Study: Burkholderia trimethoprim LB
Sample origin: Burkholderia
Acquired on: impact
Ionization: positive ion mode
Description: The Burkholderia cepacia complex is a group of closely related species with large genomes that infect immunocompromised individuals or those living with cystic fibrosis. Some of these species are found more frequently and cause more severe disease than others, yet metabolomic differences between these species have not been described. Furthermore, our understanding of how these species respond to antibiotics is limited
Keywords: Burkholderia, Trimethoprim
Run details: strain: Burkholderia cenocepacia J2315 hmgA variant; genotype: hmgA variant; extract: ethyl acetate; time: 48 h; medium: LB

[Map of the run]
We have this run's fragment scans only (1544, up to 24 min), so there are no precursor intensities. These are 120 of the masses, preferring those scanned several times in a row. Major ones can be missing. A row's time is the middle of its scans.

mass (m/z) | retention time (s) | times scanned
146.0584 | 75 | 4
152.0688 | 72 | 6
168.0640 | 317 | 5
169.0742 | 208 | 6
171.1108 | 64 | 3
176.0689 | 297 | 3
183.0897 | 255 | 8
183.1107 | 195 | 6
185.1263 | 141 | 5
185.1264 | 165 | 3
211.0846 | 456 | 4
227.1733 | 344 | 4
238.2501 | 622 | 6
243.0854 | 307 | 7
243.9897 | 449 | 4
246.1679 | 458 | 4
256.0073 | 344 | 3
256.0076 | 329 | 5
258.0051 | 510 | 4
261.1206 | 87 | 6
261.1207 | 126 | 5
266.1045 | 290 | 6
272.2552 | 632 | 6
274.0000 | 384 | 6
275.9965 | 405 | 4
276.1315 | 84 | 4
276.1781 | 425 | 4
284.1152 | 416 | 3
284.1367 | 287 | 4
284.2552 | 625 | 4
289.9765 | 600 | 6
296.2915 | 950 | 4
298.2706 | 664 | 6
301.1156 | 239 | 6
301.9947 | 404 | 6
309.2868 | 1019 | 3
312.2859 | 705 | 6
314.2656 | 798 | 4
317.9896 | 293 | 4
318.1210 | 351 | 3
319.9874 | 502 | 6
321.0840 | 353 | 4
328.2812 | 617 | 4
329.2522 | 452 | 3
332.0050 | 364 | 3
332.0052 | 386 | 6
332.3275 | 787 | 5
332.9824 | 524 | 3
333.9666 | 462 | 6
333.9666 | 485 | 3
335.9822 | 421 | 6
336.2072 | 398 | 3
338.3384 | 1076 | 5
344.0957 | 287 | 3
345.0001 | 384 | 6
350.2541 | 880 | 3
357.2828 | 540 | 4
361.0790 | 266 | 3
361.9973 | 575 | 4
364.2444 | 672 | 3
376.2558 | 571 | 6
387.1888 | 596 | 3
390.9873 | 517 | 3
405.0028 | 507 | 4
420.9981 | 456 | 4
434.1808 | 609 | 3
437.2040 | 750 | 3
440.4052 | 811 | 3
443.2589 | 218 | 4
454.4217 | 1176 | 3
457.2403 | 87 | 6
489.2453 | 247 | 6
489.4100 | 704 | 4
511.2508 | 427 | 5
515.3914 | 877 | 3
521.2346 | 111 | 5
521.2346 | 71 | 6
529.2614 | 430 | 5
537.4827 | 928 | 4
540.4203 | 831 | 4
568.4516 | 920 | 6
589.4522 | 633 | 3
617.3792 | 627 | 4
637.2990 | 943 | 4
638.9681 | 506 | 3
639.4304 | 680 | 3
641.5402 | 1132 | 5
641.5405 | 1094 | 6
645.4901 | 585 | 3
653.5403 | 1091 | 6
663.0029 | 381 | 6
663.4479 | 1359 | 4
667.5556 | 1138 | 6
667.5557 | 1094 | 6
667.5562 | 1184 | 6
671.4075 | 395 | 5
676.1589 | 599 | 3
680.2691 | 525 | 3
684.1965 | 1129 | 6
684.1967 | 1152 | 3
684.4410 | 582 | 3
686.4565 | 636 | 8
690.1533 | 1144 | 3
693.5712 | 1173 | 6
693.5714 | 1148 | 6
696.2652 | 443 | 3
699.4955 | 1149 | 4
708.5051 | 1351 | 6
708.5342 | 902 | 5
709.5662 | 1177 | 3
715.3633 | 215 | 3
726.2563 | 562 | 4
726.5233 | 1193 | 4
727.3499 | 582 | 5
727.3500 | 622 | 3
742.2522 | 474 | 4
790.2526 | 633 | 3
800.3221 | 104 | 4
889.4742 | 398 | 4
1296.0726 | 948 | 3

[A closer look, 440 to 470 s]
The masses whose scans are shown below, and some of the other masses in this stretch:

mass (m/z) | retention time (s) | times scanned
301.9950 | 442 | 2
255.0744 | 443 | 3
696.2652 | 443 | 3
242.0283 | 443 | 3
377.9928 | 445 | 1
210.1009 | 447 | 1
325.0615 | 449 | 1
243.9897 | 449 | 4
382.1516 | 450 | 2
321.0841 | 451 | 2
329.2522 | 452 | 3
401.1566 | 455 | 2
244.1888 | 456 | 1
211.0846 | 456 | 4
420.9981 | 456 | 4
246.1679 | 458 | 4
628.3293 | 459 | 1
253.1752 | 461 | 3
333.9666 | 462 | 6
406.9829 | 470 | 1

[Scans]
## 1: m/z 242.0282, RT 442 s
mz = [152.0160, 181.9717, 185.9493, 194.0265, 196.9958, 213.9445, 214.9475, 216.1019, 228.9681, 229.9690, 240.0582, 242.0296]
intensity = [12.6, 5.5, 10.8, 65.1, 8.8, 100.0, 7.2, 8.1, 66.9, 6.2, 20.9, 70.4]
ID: Tentative composition C10H12NO2S2+. A better scan would help confirm this. Some main peaks are unassigned, so the spectrum may be mixed.

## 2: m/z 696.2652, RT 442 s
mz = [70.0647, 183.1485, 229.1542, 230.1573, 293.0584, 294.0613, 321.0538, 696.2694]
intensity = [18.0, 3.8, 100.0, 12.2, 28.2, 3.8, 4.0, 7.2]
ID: Low-mass fragments fit 70.0647 C4H8N+. Formula candidates: C37H43N3NaO7S+ 0.23. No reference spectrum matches.

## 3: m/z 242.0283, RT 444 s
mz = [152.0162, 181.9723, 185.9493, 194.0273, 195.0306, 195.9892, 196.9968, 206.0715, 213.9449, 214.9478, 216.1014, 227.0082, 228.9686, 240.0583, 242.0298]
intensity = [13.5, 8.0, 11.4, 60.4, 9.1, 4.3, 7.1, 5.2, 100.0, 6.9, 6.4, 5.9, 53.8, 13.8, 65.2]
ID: Tentative composition C10H12NO2S2+. A better scan would help confirm this. Some main peaks are unassigned, so the spectrum may be mixed.

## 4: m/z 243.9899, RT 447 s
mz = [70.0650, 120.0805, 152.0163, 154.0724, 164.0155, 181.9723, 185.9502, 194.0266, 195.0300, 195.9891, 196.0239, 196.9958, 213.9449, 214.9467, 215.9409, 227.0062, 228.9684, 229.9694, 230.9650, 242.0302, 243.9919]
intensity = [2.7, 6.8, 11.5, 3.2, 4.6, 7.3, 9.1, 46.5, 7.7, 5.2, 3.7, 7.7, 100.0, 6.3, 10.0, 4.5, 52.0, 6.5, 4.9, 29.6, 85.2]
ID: Likely formula C9H9NOS3 ([M+H]+, ion C9H10NOS3+).
Candidates for C9H9NOS3 [M+H]+, with the chance of each:
  CSc1nc2ccc(O)c(SC)c2s1 (in silico), p=0.08
  CSc1cc(O)c2nc(SC)sc2c1 (in silico), p=0.05
  CSc1nc2c(SC)cc(O)cc2s1 (in silico), p=0.03
  other, p=0.84
Peak formulas, by exact mass:
  120.0805 C8H10N+ loss of COS3
  152.0163 C7H6NOS+ loss of C2H4S2
  164.0155 C8H6NOS+ loss of CH4S2
  181.9723 C7H4NOS2+ loss of C2H6S
  185.9502 C6H4NS3+ loss of C3H6O
  213.9449 C7H4NOS3+ loss of C2H6
  228.9684 C8H7NOS3+•
  243.9919 C9H10NOS3+ precursor

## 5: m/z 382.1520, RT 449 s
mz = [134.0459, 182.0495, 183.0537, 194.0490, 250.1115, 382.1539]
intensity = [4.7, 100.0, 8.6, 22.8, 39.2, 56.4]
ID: Likely CSc1nc(NCC=C(C)C)c2ncn(C3OC(CO)C(O)C3O)c2n1 (C16H23N5O4S, [M+H]+). Class: Purine nucleosides.
Candidates for C16H23N5O4S [M+H]+, with the chance of each:
  CSc1nc(NCC=C(C)C)c2ncn(C3OC(CO)C(O)C3O)c2n1, p=0.78
  other, p=0.22
Peak formulas, by exact mass:
  134.0459 C5H4N5+
  182.0495 C6H8N5S+
  194.0490 C7H8N5S+ loss of C9H16O4
  250.1115 C11H16N5S+ (*n1cnc2c(NCC=C(C)C)nc(SC)nc21)
  382.1539 C16H24N5O4S+ precursor

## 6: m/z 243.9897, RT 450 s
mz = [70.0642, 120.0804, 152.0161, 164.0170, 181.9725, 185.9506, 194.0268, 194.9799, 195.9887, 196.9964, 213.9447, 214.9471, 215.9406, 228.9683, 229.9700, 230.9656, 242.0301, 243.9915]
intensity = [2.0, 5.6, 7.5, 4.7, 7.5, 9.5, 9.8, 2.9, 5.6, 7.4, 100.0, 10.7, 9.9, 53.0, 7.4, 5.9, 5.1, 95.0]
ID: Likely formula C9H9NOS3 ([M+H]+, ion C9H10NOS3+).
Candidates for C9H9NOS3 [M+H]+, with the chance of each:
  CSc1nc2ccc(O)c(SC)c2s1 (in silico), p=0.08
  CSc1cc(O)c2nc(SC)sc2c1 (in silico), p=0.05
  CSc1nc2c(SC)cc(O)cc2s1 (in silico), p=0.03
  other, p=0.84
Peak formulas, by exact mass:
  120.0804 C8H10N+ loss of COS3
  152.0161 C7H6NOS+ loss of C2H4S2
  164.0170 C8H6NOS+ loss of CH4S2
  181.9725 C7H4NOS2+ loss of C2H6S
  185.9506 C6H4NS3+ loss of C3H6O
  195.9887 C8H6NOS2+ loss of CH4S
  213.9447 C7H4NOS3+ loss of C2H6
  228.9683 C8H7NOS3+•
  243.9915 C9H10NOS3+ precursor

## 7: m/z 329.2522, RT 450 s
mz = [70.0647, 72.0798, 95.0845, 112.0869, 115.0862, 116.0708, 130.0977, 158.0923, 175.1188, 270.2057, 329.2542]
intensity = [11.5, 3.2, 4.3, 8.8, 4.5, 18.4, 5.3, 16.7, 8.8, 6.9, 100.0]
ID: Likely formula C16H32N4O3 ([M+H]+, ion C16H33N4O3+). Class: Carboxylic acids and derivatives.
Peak formulas, by exact mass:
  70.0647 C4H8N+
  72.0798 C4H10N+
  95.0845 C7H11+
  112.0869 C5H10N3+
  115.0862 C5H11N2O+
  116.0708 C5H10NO2+
  130.0977 C5H12N3O+ loss of C11H21NO2
  158.0923 C6H12N3O2+ loss of C10H21NO
  175.1188 C6H15N4O2+ loss of C10H18O
  270.2057 C15H28NO3+ loss of CH5N3
  329.2542 C16H33N4O3+ precursor

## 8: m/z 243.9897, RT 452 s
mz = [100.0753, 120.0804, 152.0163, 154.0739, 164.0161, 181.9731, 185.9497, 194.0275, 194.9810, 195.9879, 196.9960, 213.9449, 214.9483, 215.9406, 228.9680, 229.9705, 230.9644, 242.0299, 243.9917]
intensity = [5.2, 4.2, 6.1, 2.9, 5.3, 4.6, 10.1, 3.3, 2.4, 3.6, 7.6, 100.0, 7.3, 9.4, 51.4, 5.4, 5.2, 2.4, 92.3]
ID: Likely formula C9H9NOS3 ([M+H]+, ion C9H10NOS3+).
Candidates for C9H9NOS3 [M+H]+, with the chance of each:
  CSc1nc2ccc(O)c(SC)c2s1 (in silico), p=0.08
  CSc1cc(O)c2nc(SC)sc2c1 (in silico), p=0.05
  CSc1nc2c(SC)cc(O)cc2s1 (in silico), p=0.03
  other, p=0.84
Peak formulas, by exact mass:
  120.0804 C8H10N+ loss of COS3
  152.0163 C7H6NOS+ loss of C2H4S2
  164.0161 C8H6NOS+ loss of CH4S2
  181.9731 C7H4NOS2+ loss of C2H6S
  185.9497 C6H4NS3+ loss of C3H6O
  213.9449 C7H4NOS3+ loss of C2H6
  228.9680 C8H7NOS3+•
  243.9917 C9H10NOS3+ precursor

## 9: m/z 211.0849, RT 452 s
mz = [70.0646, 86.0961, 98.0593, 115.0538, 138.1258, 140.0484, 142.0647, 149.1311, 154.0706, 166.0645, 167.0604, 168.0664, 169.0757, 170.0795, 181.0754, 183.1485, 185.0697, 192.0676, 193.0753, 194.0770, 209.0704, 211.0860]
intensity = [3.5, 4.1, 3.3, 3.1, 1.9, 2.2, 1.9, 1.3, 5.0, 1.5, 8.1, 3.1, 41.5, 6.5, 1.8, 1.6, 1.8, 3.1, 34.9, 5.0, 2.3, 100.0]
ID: Level 3: C13H10N2O | [M+H]+ | 1-acetyl beta carboline or isomer | CC(=O)c1nccc2c1[nH]c1ccccc12. Belongs to Harmala alkaloids.
Peak formulas, by exact mass:
  166.0645 C12H8N+ loss of CH3NO
  167.0604 C11H7N2+ loss of C2H4O
  169.0757 C11H9N2+ loss of C2H2O
  185.0697 C11H9N2O+ loss of C2H2
  193.0753 C13H9N2+ loss of H2O
  211.0860 C13H11N2O+ precursor

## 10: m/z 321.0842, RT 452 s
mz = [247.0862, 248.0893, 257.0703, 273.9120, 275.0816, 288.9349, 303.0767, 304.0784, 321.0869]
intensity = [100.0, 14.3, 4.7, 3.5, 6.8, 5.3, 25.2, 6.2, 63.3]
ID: Likely formula C18H12N2O4 ([M+H]+, ion C18H13N2O4+).
Peak formulas, by exact mass:
  247.0862 C16H11N2O+ loss of C2H2O3
  257.0703 C17H9N2O+ loss of CH2O2 + H2O
  275.0816 C17H11N2O2+ loss of CH2O2
  303.0767 C18H11N2O3+ loss of H2O
  321.0869 C18H13N2O4+ precursor

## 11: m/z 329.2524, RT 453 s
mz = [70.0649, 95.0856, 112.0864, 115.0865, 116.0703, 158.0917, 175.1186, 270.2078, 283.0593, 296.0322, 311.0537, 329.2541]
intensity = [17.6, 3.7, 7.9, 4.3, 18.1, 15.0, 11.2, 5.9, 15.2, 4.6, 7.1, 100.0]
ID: Likely formula C16H32N4O3 ([M+H]+, ion C16H33N4O3+). Class: Carboxylic acids and derivatives.
Candidates for C16H32N4O3 [M+H]+, with the chance of each:
  CCCCCCCCCC(=O)OC(=O)C(N)CCCN=C(N)N, p=0.10
  other, p=0.90
Peak formulas, by exact mass:
  70.0649 C4H8N+
  95.0856 C7H11+
  112.0864 C5H10N3+
  115.0865 C5H11N2O+
  116.0703 C5H10NO2+
  158.0917 C6H12N3O2+ loss of C10H21NO
  175.1186 C6H15N4O2+ loss of C10H18O
  329.2541 C16H33N4O3+ precursor

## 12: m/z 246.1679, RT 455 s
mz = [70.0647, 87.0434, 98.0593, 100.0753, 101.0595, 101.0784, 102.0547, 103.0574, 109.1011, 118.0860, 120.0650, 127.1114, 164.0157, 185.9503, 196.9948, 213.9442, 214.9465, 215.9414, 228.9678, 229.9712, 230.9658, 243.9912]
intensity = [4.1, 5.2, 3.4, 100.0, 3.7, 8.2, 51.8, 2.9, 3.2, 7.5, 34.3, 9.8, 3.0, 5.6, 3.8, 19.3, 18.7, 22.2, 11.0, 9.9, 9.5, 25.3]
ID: Composition C12H24NO4+; not identified further. A better scan would help confirm this.
Peak formulas, by exact mass:
  70.0647 C4H8N+ loss of C8H16O4
  87.0434 C4H7O2+ loss of C8H17NO2
  100.0753 C5H10NO+ loss of C7H14O3
  102.0547 C4H8NO2+ loss of C8H16O2
  118.0860 C5H12NO2+ loss of C7H12O2
  120.0650 C4H10NO3+ loss of C8H14O
  127.1114 C8H15O+ loss of C4H9NO3

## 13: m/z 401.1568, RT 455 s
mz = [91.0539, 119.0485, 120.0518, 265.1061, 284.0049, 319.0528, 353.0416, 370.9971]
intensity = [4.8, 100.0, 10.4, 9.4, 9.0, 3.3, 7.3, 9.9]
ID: Likely formula C22H24O7 ([M+H]+, ion C22H25O7+). Class: Benzene and substituted derivatives. A better scan would help confirm this.
Peak formulas, by exact mass:
  91.0539 C7H7+
  119.0485 C8H7O+
  265.1061 C14H17O5+ loss of C8H8O2

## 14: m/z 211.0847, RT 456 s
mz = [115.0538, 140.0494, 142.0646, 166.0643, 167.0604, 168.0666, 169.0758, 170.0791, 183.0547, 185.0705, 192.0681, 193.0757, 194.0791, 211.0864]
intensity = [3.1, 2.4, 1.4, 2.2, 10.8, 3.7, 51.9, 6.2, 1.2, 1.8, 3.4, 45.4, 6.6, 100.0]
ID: Putatively 1-acetyl beta carboline (C13H10N2O, [M+H]+): CC(=O)c1nccc2c1[nH]c1ccccc12. Belongs to Alkaloids and derivatives / Harmala alkaloids.
Peak formulas, by exact mass:
  166.0643 C12H8N+ loss of CH3NO
  167.0604 C11H7N2+ loss of C2H4O
  169.0758 C11H9N2+ loss of C2H2O
  185.0705 C11H9N2O+ loss of C2H2
  193.0757 C13H9N2+ loss of H2O
  211.0864 C13H11N2O+ precursor

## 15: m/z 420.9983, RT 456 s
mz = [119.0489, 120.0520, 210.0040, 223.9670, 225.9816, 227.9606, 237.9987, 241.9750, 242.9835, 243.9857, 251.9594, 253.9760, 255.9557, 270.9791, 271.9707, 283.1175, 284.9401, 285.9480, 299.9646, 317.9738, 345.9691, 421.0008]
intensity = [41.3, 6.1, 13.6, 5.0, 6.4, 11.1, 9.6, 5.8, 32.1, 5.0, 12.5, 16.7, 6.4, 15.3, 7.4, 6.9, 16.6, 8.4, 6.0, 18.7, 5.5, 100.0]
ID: Likely inorganic or metal-containing ion.

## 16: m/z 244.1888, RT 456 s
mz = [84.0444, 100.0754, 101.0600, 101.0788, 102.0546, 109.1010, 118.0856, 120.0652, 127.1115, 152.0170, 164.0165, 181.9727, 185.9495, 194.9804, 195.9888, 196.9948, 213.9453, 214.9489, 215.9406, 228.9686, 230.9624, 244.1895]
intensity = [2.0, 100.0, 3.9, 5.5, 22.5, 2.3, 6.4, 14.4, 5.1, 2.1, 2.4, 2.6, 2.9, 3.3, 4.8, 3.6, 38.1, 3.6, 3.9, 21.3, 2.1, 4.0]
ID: Likely formula C13H25NO3 ([M+H]+, ion C13H26NO3+). A better scan would help confirm this.
Peak formulas, by exact mass:
  100.0754 C5H10NO+ loss of C8H16O2
  102.0546 C4H8NO2+ loss of C9H18O
  118.0856 C5H12NO2+ loss of C8H14O
  120.0652 C4H10NO3+ loss of C9H16
  127.1115 C8H15O+ loss of C5H11NO2
  244.1895 C13H26NO3+ precursor

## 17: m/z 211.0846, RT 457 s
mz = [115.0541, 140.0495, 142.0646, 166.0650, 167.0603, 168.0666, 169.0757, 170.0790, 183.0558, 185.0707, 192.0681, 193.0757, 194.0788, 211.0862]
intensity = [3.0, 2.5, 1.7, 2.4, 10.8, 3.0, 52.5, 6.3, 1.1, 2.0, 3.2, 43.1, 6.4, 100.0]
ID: 1-acetyl beta carboline, C13H10N2O, [M+H]+, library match (level 2). SMILES CC(=O)c1nccc2c1[nH]c1ccccc12. Class: Alkaloids and derivatives / Harmala alkaloids.
Peak formulas, by exact mass:
  166.0650 C12H8N+ loss of CH3NO
  167.0603 C11H7N2+ loss of C2H4O
  169.0757 C11H9N2+ loss of C2H2O
  185.0707 C11H9N2O+ loss of C2H2
  193.0757 C13H9N2+ loss of H2O
  211.0862 C13H11N2O+ precursor

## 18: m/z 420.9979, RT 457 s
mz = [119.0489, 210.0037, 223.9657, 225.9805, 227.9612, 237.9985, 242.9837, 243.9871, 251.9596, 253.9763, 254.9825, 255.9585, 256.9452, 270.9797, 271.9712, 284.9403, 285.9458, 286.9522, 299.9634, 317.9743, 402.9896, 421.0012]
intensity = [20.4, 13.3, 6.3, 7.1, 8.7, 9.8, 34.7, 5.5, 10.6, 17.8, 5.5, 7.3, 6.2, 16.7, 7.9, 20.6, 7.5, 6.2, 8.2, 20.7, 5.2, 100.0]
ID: Likely inorganic or metal-containing ion.

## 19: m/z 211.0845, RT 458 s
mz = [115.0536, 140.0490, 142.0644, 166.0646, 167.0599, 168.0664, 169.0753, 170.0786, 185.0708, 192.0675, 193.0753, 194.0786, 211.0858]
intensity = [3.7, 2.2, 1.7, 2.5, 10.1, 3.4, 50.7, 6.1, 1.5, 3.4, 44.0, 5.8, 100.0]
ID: Composition C13H11N2O+; not identified further. Class: Harmala alkaloids.
Peak formulas, by exact mass:
  115.0536 C9H7+ loss of C4H4N2O
  140.0490 C10H6N+ loss of C3H5NO
  166.0646 C12H8N+ loss of CH3NO
  167.0599 C11H7N2+ loss of C2H4O
  169.0753 C11H9N2+ loss of C2H2O
  193.0753 C13H9N2+ loss of H2O
  211.0858 C13H11N2O+ precursor

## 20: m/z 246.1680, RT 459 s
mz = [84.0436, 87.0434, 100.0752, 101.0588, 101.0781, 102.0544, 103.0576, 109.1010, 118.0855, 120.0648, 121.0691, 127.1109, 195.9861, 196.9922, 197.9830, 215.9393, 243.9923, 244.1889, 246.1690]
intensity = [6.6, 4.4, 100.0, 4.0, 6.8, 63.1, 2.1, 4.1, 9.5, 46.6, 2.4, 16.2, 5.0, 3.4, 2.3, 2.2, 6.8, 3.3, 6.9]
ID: Composition C12H24NO4+; not identified further.
Peak formulas, by exact mass:
  84.0436 C4H6NO+ loss of C8H18O3
  87.0434 C4H7O2+ loss of C8H17NO2
  100.0752 C5H10NO+ loss of C7H14O3
  102.0544 C4H8NO2+ loss of C8H16O2
  109.1010 C8H13+ loss of C4H11NO4
  118.0855 C5H12NO2+ loss of C7H12O2
  120.0648 C4H10NO3+ loss of C8H14O
  127.1109 C8H15O+ loss of C4H9NO3
  246.1690 C12H24NO4+ precursor

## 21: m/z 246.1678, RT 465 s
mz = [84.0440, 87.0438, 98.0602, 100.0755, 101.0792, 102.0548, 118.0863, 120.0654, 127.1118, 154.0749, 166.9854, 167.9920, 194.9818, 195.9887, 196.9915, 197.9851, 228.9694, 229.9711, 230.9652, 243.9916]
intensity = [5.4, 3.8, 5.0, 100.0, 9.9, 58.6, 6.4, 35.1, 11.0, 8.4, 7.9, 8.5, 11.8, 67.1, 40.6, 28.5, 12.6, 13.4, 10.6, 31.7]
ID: Composition C12H24NO4+; not identified further.

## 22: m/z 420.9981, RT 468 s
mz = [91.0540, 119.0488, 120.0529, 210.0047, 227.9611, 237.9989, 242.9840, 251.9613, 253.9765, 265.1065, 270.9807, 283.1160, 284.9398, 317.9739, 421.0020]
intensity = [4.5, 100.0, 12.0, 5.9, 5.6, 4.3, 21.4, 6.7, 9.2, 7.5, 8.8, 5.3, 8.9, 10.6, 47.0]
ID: Likely inorganic or metal-containing ion. A better scan would help confirm this.

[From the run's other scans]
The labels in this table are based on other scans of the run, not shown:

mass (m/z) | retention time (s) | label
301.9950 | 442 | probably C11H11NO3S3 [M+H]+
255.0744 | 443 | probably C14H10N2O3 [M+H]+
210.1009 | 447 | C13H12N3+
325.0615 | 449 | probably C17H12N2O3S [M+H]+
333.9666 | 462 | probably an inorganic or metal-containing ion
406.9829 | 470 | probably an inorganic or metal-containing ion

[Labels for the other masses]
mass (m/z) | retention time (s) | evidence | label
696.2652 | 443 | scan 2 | not assigned
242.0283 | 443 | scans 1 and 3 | tentatively C10H12NO2S2+ (the spectrum may be mixed)
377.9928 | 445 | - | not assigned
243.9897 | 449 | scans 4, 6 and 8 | probably C9H9NOS3 [M+H]+
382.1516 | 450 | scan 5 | likely CSc1nc(NCC=C(C)C)c2ncn(C3OC(CO)C(O)C3O)c2n1, C16H23N5O4S [M+H]+
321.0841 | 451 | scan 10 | probably C18H12N2O4 [M+H]+
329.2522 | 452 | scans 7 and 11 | probably C16H32N4O3 [M+H]+
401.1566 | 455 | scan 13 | probably C22H24O7 [M+H]+
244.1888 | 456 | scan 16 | probably C13H25NO3 [M+H]+
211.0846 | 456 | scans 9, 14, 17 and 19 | putatively 1-acetyl beta carboline, C13H10N2O [M+H]+
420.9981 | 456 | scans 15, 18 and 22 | probably an inorganic or metal-containing ion
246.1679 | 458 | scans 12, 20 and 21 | probably C12H24NO4+
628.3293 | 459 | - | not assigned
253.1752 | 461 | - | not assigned